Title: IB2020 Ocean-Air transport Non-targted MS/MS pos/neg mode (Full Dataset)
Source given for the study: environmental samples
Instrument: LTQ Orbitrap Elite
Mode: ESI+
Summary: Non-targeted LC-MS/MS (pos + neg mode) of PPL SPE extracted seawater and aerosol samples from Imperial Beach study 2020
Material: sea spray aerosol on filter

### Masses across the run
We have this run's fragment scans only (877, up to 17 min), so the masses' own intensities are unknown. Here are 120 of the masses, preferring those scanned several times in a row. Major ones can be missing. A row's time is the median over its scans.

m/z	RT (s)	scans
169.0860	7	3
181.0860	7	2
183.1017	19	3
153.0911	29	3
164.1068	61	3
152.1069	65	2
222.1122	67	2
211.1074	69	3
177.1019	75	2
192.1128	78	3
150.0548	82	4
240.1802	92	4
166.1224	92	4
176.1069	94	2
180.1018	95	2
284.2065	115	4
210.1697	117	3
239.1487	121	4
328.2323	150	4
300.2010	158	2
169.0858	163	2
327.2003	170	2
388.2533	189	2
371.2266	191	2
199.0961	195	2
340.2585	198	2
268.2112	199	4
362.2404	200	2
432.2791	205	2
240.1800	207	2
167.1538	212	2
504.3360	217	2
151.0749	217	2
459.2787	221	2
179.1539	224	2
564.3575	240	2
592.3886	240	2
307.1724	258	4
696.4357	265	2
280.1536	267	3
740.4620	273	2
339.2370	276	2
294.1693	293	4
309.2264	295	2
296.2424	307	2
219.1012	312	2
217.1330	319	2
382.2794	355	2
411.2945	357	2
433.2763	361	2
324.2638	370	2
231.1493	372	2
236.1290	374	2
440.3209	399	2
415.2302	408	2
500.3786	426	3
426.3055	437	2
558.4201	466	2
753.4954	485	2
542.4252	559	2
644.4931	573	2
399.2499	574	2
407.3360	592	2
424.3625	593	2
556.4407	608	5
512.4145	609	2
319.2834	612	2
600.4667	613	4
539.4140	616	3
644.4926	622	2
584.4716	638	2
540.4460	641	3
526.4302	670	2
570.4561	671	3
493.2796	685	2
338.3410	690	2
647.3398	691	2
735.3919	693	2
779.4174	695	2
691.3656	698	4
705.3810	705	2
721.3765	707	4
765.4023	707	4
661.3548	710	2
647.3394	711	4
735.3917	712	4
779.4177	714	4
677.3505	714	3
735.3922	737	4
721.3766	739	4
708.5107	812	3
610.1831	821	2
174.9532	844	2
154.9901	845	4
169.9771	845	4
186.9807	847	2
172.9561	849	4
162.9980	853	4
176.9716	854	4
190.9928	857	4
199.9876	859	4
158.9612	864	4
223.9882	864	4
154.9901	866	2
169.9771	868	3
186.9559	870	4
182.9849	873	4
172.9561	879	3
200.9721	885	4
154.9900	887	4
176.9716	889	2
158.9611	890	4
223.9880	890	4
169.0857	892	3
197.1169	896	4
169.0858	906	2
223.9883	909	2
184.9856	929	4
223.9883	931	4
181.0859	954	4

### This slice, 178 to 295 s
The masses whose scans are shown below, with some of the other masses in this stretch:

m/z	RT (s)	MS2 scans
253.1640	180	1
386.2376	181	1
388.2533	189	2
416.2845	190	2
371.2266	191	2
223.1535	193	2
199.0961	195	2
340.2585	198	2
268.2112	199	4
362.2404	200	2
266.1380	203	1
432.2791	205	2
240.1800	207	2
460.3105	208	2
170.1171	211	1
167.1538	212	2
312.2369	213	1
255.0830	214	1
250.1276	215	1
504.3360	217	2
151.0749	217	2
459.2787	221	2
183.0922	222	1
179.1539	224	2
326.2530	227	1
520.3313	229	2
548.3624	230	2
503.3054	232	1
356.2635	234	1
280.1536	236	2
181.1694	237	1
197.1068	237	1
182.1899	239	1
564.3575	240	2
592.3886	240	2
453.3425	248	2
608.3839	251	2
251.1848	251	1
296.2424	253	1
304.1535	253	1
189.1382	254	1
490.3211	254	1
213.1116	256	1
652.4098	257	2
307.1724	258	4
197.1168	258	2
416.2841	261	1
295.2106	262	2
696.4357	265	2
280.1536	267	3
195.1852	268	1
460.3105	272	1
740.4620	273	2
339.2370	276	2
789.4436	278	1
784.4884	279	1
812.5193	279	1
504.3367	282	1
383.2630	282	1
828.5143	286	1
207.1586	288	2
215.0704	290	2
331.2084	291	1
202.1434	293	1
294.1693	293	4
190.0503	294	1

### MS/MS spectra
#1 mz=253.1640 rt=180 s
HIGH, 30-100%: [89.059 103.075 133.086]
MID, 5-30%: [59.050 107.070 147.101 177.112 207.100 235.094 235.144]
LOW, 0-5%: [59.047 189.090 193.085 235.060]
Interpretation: [M+H]+ of C11H24O6, probably 2,5,8,11,14-Pentaoxahexadecan-16-ol, COCCOCCOCCOCCOCCO. Confidence 0.81.
Structure candidates for C11H24O6 [M+H]+, most likely first: 2,5,8,11,14-Pentaoxahexadecan-16-ol, COCCOCCOCCOCCOCCO: 81% | none of these: 19%
Fragment ions: m/z 59.050 C3H7O+ (loss of C8H18O5) | m/z 89.059 C4H9O2+ (loss of C7H16O4) | m/z 103.075 C5H11O2+ (loss of C6H14O4) | m/z 107.070 C4H11O3+ (loss of C7H14O3) | m/z 133.086 C6H13O3+ (loss of C5H12O3) | m/z 147.101 C7H15O3+ (loss of C4H10O3) | m/z 177.112 C8H17O4+ (loss of C3H8O2)

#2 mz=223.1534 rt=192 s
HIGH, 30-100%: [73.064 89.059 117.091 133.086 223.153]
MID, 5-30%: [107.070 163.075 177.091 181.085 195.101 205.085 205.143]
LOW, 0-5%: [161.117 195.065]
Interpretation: Ion formula C10H23O5+; adduct and structure open. Confidence 1.00. Class: Organooxygen compounds.
Fragment ions: m/z 73.064 C4H9O+ (loss of C6H14O4) | m/z 89.059 C4H9O2+ (loss of C6H14O3) | m/z 107.070 C4H11O3+ (loss of C6H12O2) | m/z 117.091 C6H13O2+ (loss of C4H10O3) | m/z 133.086 C6H13O3+ (loss of C4H10O2) | m/z 161.117 C8H17O3+ (loss of C2H6O2) | m/z 205.143 C10H21O4+ (loss of H2O) | m/z 223.153 C10H23O5+ precursor

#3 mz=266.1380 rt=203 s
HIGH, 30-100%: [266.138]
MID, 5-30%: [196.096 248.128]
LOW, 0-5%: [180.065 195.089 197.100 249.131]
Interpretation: Ion formula C14H20NO4+; adduct and structure open. Confidence 0.99.
Fragment ions: m/z 180.065 C9H10NO3+ (loss of C5H10O) | m/z 195.089 C10H13NO3+• | m/z 196.096 C10H14NO3+ (loss of C4H6O) | m/z 248.128 C14H18NO3+ (loss of H2O) | m/z 266.138 C14H20NO4+ precursor

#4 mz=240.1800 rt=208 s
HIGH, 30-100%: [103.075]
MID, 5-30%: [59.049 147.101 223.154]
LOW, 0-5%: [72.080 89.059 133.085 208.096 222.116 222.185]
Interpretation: Tetraglyme, COCCOCCOCCOCCOC; C10H22O5, [M+NH4]+. No standard was run. Confidence 0.98.
Structure candidates for C10H22O5 [M+NH4]+, most likely first: Tetraglyme, COCCOCCOCCOCCOC: 98% | none of these: 2%
Fragment ions: m/z 59.049 C3H7O+ | m/z 103.075 C5H11O2+ | m/z 147.101 C7H15O3+ | m/z 223.154 C10H23O5+ (loss of NH3)

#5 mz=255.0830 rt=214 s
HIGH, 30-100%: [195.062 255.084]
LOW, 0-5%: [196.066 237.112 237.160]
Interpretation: Best ion formula, uncertain: C10H16NaO6+. Confidence 0.89.
Fragment ions: m/z 195.062 C8H12NaO4+ (loss of C2H4O2) | m/z 255.084 C10H16NaO6+ precursor

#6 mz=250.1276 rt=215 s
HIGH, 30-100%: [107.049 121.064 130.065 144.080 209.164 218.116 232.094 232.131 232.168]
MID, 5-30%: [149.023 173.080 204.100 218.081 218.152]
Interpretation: Small ions: 173.080 C8H13O4+.

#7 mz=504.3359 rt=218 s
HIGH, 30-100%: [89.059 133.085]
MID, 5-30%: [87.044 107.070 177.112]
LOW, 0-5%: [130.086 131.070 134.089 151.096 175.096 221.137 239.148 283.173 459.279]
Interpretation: Tentatively CCOCCOCCOCCOCCOCCOCCOCCOCCOCCOCCO (C22H46O11, [M+NH4]+). Confidence 0.64.
Structure candidates for C22H46O11 [M+NH4]+, most likely first: CCOCCOCCOCCOCCOCCOCCOCCOCCOCCOCCO: 64% | OCCOCCOCCOCCOCCCCOCCOCCOCCOCCOCCO: 3% | none of these: 33%
Fragment ions: m/z 87.044 C4H7O2+ | m/z 89.059 C4H9O2+ | m/z 107.070 C4H11O3+ | m/z 133.085 C6H13O3+ | m/z 177.112 C8H17O4+

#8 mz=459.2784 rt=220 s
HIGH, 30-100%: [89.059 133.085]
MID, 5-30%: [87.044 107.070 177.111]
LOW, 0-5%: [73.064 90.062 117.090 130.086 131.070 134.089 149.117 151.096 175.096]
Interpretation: [M+H]+ of C20H42O11, probably decaethylene glycol, OCCOCCOCCOCCOCCOCCOCCOCCOCCOCCO. Confidence 0.72.
Structure candidates for C20H42O11 [M+H]+, most likely first: decaethylene glycol, OCCOCCOCCOCCOCCOCCOCCOCCOCCOCCO: 72% | none of these: 28%
Fragment ions: m/z 87.044 C4H7O2+ | m/z 89.059 C4H9O2+ | m/z 107.070 C4H11O3+ | m/z 133.085 C6H13O3+ | m/z 177.111 C8H17O4+

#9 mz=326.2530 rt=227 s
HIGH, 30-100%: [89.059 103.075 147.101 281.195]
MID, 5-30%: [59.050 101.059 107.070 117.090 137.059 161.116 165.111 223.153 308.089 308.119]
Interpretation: Best ion formula, uncertain: C15H36NO6+. The call may need more than this one scan. Confidence 0.65.
Fragment ions: m/z 59.050 C3H7O+ | m/z 89.059 C4H9O2+ | m/z 101.059 C5H9O2+ | m/z 103.075 C5H11O2+ | m/z 107.070 C4H11O3+ | m/z 117.090 C6H13O2+ | m/z 137.059 C8H9O2+ | m/z 147.101 C7H15O3+ | m/z 161.116 C8H17O3+ | m/z 165.111 C7H17O4+ (loss of C8H19NO2) | m/z 223.153 C10H23O5+ (loss of C5H13NO) | m/z 281.195 C13H29O6+ (loss of C2H7N)

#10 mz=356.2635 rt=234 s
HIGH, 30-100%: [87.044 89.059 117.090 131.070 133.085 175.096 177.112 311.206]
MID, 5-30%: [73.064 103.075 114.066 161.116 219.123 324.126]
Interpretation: Likely formula C16H34O7 ([M+NH4]+, ion C16H38NO7+). Confidence 0.93. Class: Organooxygen compounds.
Fragment ions: m/z 73.064 C4H9O+ | m/z 87.044 C4H7O2+ | m/z 89.059 C4H9O2+ | m/z 103.075 C5H11O2+ | m/z 117.090 C6H13O2+ | m/z 131.070 C6H11O3+ | m/z 133.085 C6H13O3+ | m/z 161.116 C8H17O3+ | m/z 175.096 C8H15O4+ | m/z 177.112 C8H17O4+ | m/z 311.206 C14H31O7+ (loss of C2H7N)

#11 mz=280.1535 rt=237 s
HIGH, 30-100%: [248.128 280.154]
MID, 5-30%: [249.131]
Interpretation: Ion formula C15H22NO4+; adduct and structure open. Confidence 0.96.
Fragment ions: m/z 248.128 C14H18NO3+ (loss of CH4O) | m/z 280.154 C15H22NO4+ precursor

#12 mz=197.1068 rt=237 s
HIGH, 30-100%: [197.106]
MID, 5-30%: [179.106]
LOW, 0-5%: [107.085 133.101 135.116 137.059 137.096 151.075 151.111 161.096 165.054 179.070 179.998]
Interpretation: Small ions: 135.116 C10H15+, 133.101 C10H13+, 107.085 C8H11+.

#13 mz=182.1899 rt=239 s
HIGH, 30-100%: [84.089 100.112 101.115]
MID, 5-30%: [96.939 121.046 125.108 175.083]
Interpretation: Ion formula C12H24N+; adduct and structure open. Some main peaks are unassigned, so the spectrum may be mixed.

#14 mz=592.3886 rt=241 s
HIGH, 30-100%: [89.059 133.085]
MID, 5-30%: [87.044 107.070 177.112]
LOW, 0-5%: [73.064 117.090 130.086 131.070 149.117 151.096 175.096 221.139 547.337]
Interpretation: Likely formula C26H54O13 ([M+NH4]+, ion C26H58NO13+). Confidence 0.77. Class: Organooxygen compounds.
Structure candidates for C26H54O13 [M+NH4]+, most likely first: CCOCCOCCOCCOCCOCCOCCOCCOCCOCCOCCOCCOCCO: 43% | OCCOCCOCCOCCOCCOCCCCOCCOCCOCCOCCOCCOCCO: 5% | none of these: 52%
Fragment ions: m/z 87.044 C4H7O2+ | m/z 89.059 C4H9O2+ | m/z 107.070 C4H11O3+ | m/z 133.085 C6H13O3+ | m/z 177.112 C8H17O4+

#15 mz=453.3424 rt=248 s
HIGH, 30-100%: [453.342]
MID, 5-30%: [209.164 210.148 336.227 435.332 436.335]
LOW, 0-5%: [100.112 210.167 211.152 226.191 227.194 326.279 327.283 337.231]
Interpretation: Ion formula C24H45N4O4+; adduct and structure open. Confidence 1.00. Class: Lactams.
Fragment ions: m/z 100.112 C6H14N+ | m/z 209.164 C12H21N2O+ | m/z 210.148 C12H20NO2+ | m/z 226.191 C12H24N3O+ | m/z 326.279 C18H36N3O2+ (loss of C6H9NO2) | m/z 336.227 C18H30N3O3+ (loss of C6H15NO) | m/z 435.332 C24H43N4O3+ (loss of H2O) | m/z 453.342 C24H45N4O4+ precursor

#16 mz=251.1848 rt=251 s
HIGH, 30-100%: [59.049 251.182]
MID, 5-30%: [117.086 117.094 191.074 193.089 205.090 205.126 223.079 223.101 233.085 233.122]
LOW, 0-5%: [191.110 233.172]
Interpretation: Likely formula C12H26O5 ([M+H]+, ion C12H27O5+).

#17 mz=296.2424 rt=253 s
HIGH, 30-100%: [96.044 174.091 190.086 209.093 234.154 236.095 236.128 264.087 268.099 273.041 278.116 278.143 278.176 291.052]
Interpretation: Best ion formula, uncertain: C14H34NO5+. The call may need more than this one scan.

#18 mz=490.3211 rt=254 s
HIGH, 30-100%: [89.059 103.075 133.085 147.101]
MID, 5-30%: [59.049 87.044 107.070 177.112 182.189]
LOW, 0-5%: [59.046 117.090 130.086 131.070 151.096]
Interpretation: [M+NH4]+ of C21H44O11, probably COCCOCCOCCOCCOCCOCCOCCOCCOCCOCCO. Confidence 0.75.
Structure candidates for C21H44O11 [M+NH4]+, most likely first: COCCOCCOCCOCCOCCOCCOCCOCCOCCOCCO: 75% | none of these: 25%
Fragment ions: m/z 59.049 C3H7O+ | m/z 87.044 C4H7O2+ | m/z 89.059 C4H9O2+ | m/z 103.075 C5H11O2+ | m/z 107.070 C4H11O3+ | m/z 131.070 C6H11O3+ | m/z 133.085 C6H13O3+ | m/z 147.101 C7H15O3+ | m/z 177.112 C8H17O4+ | m/z 182.189 C12H24N+

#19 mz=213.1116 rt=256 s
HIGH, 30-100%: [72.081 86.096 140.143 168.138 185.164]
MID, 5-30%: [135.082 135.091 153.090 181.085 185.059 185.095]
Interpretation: Mass differences fit CH4O to 181.085, C2H4O2 to 153.090.

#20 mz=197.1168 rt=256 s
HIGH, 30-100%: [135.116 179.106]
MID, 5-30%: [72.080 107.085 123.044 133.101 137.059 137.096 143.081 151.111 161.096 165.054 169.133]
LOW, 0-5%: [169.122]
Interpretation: [M+H]+ of C11H16O3, probably Loliolide, CC1(C)CC(O)CC2(C)OC(=O)C=C12. Confidence 0.82.
Structure candidates for C11H16O3 [M+H]+, most likely first: Loliolide, CC1(C)CC(O)CC2(C)OC(=O)C=C12: 82% | none of these: 18%
Fragment ions: m/z 107.085 C8H11+ (loss of C3H6O3) | m/z 123.044 C7H7O2+ (loss of C4H10O) | m/z 133.101 C10H13+ (loss of CH2O2 + H2O) | m/z 135.116 C10H15+ (loss of CH2O3) | m/z 137.059 C8H9O2+ (loss of C3H8O) | m/z 137.096 C9H13O+ (loss of C2H4O2) | m/z 151.111 C10H15O+ (loss of CH2O2) | m/z 161.096 C11H13O+ (loss of 2 H2O) | m/z 169.122 C10H17O2+ (loss of CO) | m/z 179.106 C11H15O2+ (loss of H2O)

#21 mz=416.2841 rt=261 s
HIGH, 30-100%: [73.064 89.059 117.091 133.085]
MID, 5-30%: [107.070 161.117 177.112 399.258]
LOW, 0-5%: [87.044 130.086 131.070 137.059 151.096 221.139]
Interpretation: [M+NH4]+ of C18H38O9, probably 3,6,9,12,15,18,21,24-octaoxahexacosan-1-ol, CCOCCOCCOCCOCCOCCOCCOCCOCCO. Confidence 0.74.
Structure candidates for C18H38O9 [M+NH4]+, most likely first: 3,6,9,12,15,18,21,24-octaoxahexacosan-1-ol, CCOCCOCCOCCOCCOCCOCCOCCOCCO: 74% | none of these: 26%
Fragment ions: m/z 73.064 C4H9O+ | m/z 89.059 C4H9O2+ | m/z 107.070 C4H11O3+ | m/z 117.091 C6H13O2+ | m/z 133.085 C6H13O3+ | m/z 161.117 C8H17O3+ | m/z 177.112 C8H17O4+ | m/z 399.258 C18H39O9+ (loss of NH3)

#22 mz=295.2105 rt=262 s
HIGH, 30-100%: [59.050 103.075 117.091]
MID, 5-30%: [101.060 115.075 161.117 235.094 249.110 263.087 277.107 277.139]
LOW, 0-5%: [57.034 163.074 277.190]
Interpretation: Likely formula C14H30O6 ([M+H]+, ion C14H31O6+). Confidence 0.94.
Fragment ions: m/z 59.050 C3H7O+ | m/z 101.060 C5H9O2+ | m/z 103.075 C5H11O2+ (loss of C9H20O4) | m/z 115.075 C6H11O2+ | m/z 117.091 C6H13O2+ (loss of C8H18O4) | m/z 161.117 C8H17O3+ (loss of C6H14O3)

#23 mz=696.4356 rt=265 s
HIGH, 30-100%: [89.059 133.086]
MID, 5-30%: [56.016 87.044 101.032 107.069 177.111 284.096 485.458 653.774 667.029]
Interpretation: [M+NH4]+ of C30H62O16, probably HO-PEG15-OH, OCCOCCOCCOCCOCCOCCOCCOCCOCCOCCOCCOCCOCCOCCOCCO. Confidence 0.88. Class: Organooxygen compounds.
Structure candidates for C30H62O16 [M+NH4]+, most likely first: HO-PEG15-OH, OCCOCCOCCOCCOCCOCCOCCOCCOCCOCCOCCOCCOCCOCCOCCO: 88% | none of these: 12%
Fragment ions: m/z 87.044 C4H7O2+ | m/z 89.059 C4H9O2+ | m/z 107.069 C4H11O3+ | m/z 133.086 C6H13O3+ | m/z 177.111 C8H17O4+ | m/z 284.096 C9H18NO9+

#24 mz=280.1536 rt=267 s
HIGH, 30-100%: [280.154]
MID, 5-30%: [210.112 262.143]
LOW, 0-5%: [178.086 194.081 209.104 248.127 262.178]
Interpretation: Ion formula C15H22NO4+; adduct and structure open. Confidence 0.99.
Fragment ions: m/z 178.086 C10H12NO2+ (loss of C5H10O2) | m/z 194.081 C10H12NO3+ (loss of C5H10O) | m/z 209.104 C11H15NO3+• | m/z 210.112 C11H16NO3+ (loss of C4H6O) | m/z 248.127 C14H18NO3+ (loss of CH4O) | m/z 262.143 C15H20NO3+ (loss of H2O) | m/z 280.154 C15H22NO4+ precursor

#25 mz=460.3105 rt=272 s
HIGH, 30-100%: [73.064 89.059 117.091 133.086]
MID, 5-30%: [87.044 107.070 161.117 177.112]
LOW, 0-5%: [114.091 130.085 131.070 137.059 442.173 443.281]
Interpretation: [M+NH4]+ of C20H42O10, probably PEG-10EO, CCOCCOCCOCCOCCOCCOCCOCCOCCOCCO. Confidence 0.74. Class: Organooxygen compounds.
Structure candidates for C20H42O10 [M+NH4]+, most likely first: PEG-10EO, CCOCCOCCOCCOCCOCCOCCOCCOCCOCCO: 74% | none of these: 26%
Fragment ions: m/z 73.064 C4H9O+ | m/z 87.044 C4H7O2+ | m/z 89.059 C4H9O2+ | m/z 107.070 C4H11O3+ | m/z 117.091 C6H13O2+ | m/z 133.086 C6H13O3+ | m/z 161.117 C8H17O3+ | m/z 177.112 C8H17O4+

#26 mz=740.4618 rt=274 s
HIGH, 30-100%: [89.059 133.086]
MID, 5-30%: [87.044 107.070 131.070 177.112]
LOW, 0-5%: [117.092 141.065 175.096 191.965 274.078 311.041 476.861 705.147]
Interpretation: [M+NH4]+ of C32H66O17, probably HO-PEG16-OH, OCCOCCOCCOCCOCCOCCOCCOCCOCCOCCOCCOCCOCCOCCOCCOCCO. Confidence 0.83.
Structure candidates for C32H66O17 [M+NH4]+, most likely first: HO-PEG16-OH, OCCOCCOCCOCCOCCOCCOCCOCCOCCOCCOCCOCCOCCOCCOCCOCCO: 83% | none of these: 17%
Fragment ions: m/z 87.044 C4H7O2+ | m/z 89.059 C4H9O2+ | m/z 107.070 C4H11O3+ | m/z 131.070 C6H11O3+ | m/z 133.086 C6H13O3+ | m/z 175.096 C8H15O4+ | m/z 177.112 C8H17O4+

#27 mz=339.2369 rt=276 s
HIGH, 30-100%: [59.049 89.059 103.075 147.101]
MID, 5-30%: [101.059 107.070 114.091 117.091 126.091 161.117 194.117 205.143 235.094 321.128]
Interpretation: Likely formula C16H34O7 ([M+H]+, ion C16H35O7+). Confidence 0.93.
Fragment ions: m/z 59.049 C3H7O+ | m/z 89.059 C4H9O2+ | m/z 101.059 C5H9O2+ | m/z 103.075 C5H11O2+ | m/z 107.070 C4H11O3+ | m/z 117.091 C6H13O2+ | m/z 147.101 C7H15O3+ (loss of C9H20O4) | m/z 161.117 C8H17O3+ (loss of C8H18O4) | m/z 205.143 C10H21O4+ (loss of C6H14O3)

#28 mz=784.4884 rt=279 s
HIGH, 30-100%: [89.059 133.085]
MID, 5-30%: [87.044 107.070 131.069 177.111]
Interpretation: [M+NH4]+ of C34H70O18, probably HO-PEG17-OH, OCCOCCOCCOCCOCCOCCOCCOCCOCCOCCOCCOCCOCCOCCOCCOCCOCCO. Confidence 0.87. Class: Organooxygen compounds.
Structure candidates for C34H70O18 [M+NH4]+, most likely first: HO-PEG17-OH, OCCOCCOCCOCCOCCOCCOCCOCCOCCOCCOCCOCCOCCOCCOCCOCCOCCO: 87% | none of these: 13%
Fragment ions: m/z 87.044 C4H7O2+ | m/z 89.059 C4H9O2+ | m/z 107.070 C4H11O3+ | m/z 131.069 C6H11O3+ | m/z 133.085 C6H13O3+ | m/z 177.111 C8H17O4+

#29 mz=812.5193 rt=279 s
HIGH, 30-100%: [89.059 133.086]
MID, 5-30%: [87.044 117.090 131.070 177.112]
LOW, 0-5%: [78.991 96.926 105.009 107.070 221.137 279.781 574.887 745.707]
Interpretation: Likely formula C36H74O18 ([M+NH4]+, ion C36H78NO18+). Confidence 0.88.
Fragment ions: m/z 87.044 C4H7O2+ | m/z 89.059 C4H9O2+ | m/z 107.070 C4H11O3+ | m/z 117.090 C6H13O2+ | m/z 131.070 C6H11O3+ | m/z 133.086 C6H13O3+ | m/z 177.112 C8H17O4+

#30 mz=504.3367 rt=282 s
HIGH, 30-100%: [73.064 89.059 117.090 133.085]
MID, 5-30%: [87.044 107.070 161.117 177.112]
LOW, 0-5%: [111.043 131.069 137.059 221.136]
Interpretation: Tentatively CCOCCOCCOCCOCCOCCOCCOCCOCCOCCOCCO (C22H46O11, [M+NH4]+). Confidence 0.62.
Structure candidates for C22H46O11 [M+NH4]+, most likely first: CCOCCOCCOCCOCCOCCOCCOCCOCCOCCOCCO: 62% | none of these: 38%
Fragment ions: m/z 73.064 C4H9O+ | m/z 87.044 C4H7O2+ | m/z 89.059 C4H9O2+ | m/z 107.070 C4H11O3+ | m/z 117.090 C6H13O2+ | m/z 133.085 C6H13O3+ | m/z 161.117 C8H17O3+ | m/z 177.112 C8H17O4+

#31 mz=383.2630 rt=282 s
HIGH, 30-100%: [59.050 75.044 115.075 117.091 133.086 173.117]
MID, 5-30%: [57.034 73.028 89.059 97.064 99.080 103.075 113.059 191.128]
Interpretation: Likely formula C18H38O8 ([M+H]+, ion C18H39O8+). Confidence 0.93.
Fragment ions: m/z 59.050 C3H7O+ | m/z 73.028 C3H5O2+ | m/z 75.044 C3H7O2+ | m/z 89.059 C4H9O2+ | m/z 97.064 C6H9O+ | m/z 99.080 C6H11O+ | m/z 103.075 C5H11O2+ | m/z 113.059 C6H9O2+ | m/z 115.075 C6H11O2+ | m/z 117.091 C6H13O2+ | m/z 133.086 C6H13O3+ | m/z 173.117 C9H17O3+ | m/z 191.128 C9H19O4+ (loss of C9H20O4)

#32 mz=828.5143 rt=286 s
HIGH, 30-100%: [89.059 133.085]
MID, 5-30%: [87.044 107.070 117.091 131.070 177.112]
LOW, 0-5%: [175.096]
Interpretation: [M+NH4]+ of C36H74O19, probably OCCOCCOCCOCCOCCOCCOCCOCCOCCOCCOCCOCCOCCOCCOCCOCCOCCOCCO. Confidence 0.70. Class: Organooxygen compounds.
Structure candidates for C36H74O19 [M+NH4]+, most likely first: OCCOCCOCCOCCOCCOCCOCCOCCOCCOCCOCCOCCOCCOCCOCCOCCOCCOCCO: 70% | none of these: 30%
Fragment ions: m/z 87.044 C4H7O2+ | m/z 89.059 C4H9O2+ | m/z 107.070 C4H11O3+ | m/z 117.091 C6H13O2+ | m/z 131.070 C6H11O3+ | m/z 133.085 C6H13O3+ | m/z 175.096 C8H15O4+ | m/z 177.112 C8H17O4+

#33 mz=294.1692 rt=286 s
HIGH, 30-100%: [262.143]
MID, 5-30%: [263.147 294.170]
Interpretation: Ion formula C16H24NO4+; adduct and structure open. Confidence 1.00.
Fragment ions: m/z 262.143 C15H20NO3+ (loss of CH4O) | m/z 294.170 C16H24NO4+ precursor

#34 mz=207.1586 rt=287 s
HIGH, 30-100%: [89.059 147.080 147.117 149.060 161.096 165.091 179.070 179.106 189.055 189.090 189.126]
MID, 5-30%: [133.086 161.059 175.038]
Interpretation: Ion formula C10H23O4+; adduct and structure open. A better scan would help confirm this.

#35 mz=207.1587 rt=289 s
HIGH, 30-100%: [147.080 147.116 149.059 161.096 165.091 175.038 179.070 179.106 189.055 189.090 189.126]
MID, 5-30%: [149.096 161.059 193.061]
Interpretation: Ion formula C10H23O4+; adduct and structure open. A better scan would help confirm this.

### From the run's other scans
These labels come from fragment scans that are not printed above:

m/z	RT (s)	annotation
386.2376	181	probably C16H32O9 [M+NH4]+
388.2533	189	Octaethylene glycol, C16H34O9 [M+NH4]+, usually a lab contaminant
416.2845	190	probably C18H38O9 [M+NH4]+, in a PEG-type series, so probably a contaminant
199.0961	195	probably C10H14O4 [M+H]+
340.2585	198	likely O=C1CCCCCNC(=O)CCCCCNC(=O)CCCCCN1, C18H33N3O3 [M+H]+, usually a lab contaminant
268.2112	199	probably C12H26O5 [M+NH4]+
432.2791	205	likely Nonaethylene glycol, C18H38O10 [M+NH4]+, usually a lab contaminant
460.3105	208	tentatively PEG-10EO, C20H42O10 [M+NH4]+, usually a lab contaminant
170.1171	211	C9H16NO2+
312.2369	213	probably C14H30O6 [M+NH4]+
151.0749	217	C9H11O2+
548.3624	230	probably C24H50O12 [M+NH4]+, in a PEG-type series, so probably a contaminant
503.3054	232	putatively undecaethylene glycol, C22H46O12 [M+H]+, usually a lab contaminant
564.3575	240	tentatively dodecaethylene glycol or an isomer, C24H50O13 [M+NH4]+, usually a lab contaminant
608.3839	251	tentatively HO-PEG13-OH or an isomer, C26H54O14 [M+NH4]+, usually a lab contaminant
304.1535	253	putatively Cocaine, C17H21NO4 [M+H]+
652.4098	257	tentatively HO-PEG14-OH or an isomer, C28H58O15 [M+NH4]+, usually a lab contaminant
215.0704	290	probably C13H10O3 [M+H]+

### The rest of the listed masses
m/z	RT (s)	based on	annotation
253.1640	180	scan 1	likely 2,5,8,11,14-Pentaoxahexadecan-16-ol, C11H24O6 [M+H]+, usually a lab contaminant
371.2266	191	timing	probably [M+H]+ of the molecule that gives 388.2533 (Octaethylene glycol), usually a lab contaminant
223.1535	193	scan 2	C10H23O5+
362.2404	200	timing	probably [M+Na]+ of the molecule that gives 340.2585 (likely O=C1CCCCCNC(=O)CCCCCNC(=O)CCCCCN1), usually a lab contaminant
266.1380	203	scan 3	C14H20NO4+
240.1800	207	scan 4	Tetraglyme, C10H22O5 [M+NH4]+, usually a lab contaminant
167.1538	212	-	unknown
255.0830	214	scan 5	tentatively C10H16NaO6+
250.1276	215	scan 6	unknown
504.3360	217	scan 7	tentatively CCOCCOCCOCCOCCOCCOCCOCCOCCOCCOCCO, C22H46O11 [M+NH4]+, usually a lab contaminant
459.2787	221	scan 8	likely decaethylene glycol, C20H42O11 [M+H]+, usually a lab contaminant
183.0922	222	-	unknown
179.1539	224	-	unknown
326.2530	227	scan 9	tentatively C15H36NO6+
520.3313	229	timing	probably [M+NH4]+ of the molecule that gives 503.3054 (putatively undecaethylene glycol), usually a lab contaminant
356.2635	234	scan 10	probably C16H34O7 [M+NH4]+
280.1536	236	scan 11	C15H22NO4+
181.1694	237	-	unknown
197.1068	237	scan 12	unknown
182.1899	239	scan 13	probably C12H24N+ (the spectrum may be mixed)
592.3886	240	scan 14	probably C26H54O13 [M+NH4]+, in a PEG-type series, so probably a contaminant
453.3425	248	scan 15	C24H45N4O4+
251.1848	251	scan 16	probably C12H26O5 [M+H]+
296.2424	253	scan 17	tentatively C14H34NO5+
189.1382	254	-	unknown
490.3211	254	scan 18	likely COCCOCCOCCOCCOCCOCCOCCOCCOCCOCCO, C21H44O11 [M+NH4]+, usually a lab contaminant
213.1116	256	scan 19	unknown
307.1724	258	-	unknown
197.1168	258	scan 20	likely Loliolide, C11H16O3 [M+H]+
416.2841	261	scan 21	likely 3,6,9,12,15,18,21,24-octaoxahexacosan-1-ol, C18H38O9 [M+NH4]+, usually a lab contaminant
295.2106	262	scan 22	probably C14H30O6 [M+H]+
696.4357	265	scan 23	likely HO-PEG15-OH, C30H62O16 [M+NH4]+, usually a lab contaminant
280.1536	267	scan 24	C15H22NO4+
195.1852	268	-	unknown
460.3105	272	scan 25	likely PEG-10EO, C20H42O10 [M+NH4]+, usually a lab contaminant
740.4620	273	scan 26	likely HO-PEG16-OH, C32H66O17 [M+NH4]+, usually a lab contaminant
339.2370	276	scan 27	probably C16H34O7 [M+H]+
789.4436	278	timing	probably [M+Na]+ of the molecule that gives 784.4884 (likely HO-PEG17-OH), usually a lab contaminant
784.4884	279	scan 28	likely HO-PEG17-OH, C34H70O18 [M+NH4]+, usually a lab contaminant
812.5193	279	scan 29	probably C36H74O18 [M+NH4]+
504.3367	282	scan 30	tentatively CCOCCOCCOCCOCCOCCOCCOCCOCCOCCOCCO, C22H46O11 [M+NH4]+, usually a lab contaminant
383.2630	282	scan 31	probably C18H38O8 [M+H]+
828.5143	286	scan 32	likely OCCOCCOCCOCCOCCOCCOCCOCCOCCOCCOCCOCCOCCOCCOCCOCCOCCOCCO, C36H74O19 [M+NH4]+, usually a lab contaminant
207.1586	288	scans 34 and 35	probably C10H23O4+
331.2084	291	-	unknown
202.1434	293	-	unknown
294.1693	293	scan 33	C16H24NO4+
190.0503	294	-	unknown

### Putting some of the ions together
- At 189 s, 2 masses probably come from one molecule, Octaethylene glycol (C16H34O9), usually a lab contaminant: 388.2533 [M+NH4]+ and 371.2266 [M+H]+.
- At 198 s, 2 masses probably come from one molecule, likely O=C1CCCCCNC(=O)CCCCCNC(=O)CCCCCN1 (C18H33N3O3), usually a lab contaminant: 340.2585 [M+H]+ and 362.2404 [M+Na]+.
- At 232 s, 2 masses probably come from one molecule, putatively undecaethylene glycol (C22H46O12), usually a lab contaminant: 503.3054 [M+H]+ and 520.3313 [M+NH4]+.
- At 279 s, 2 masses probably come from one molecule, likely HO-PEG17-OH (C34H70O18), usually a lab contaminant: 784.4884 [M+NH4]+ and 789.4436 [M+Na]+.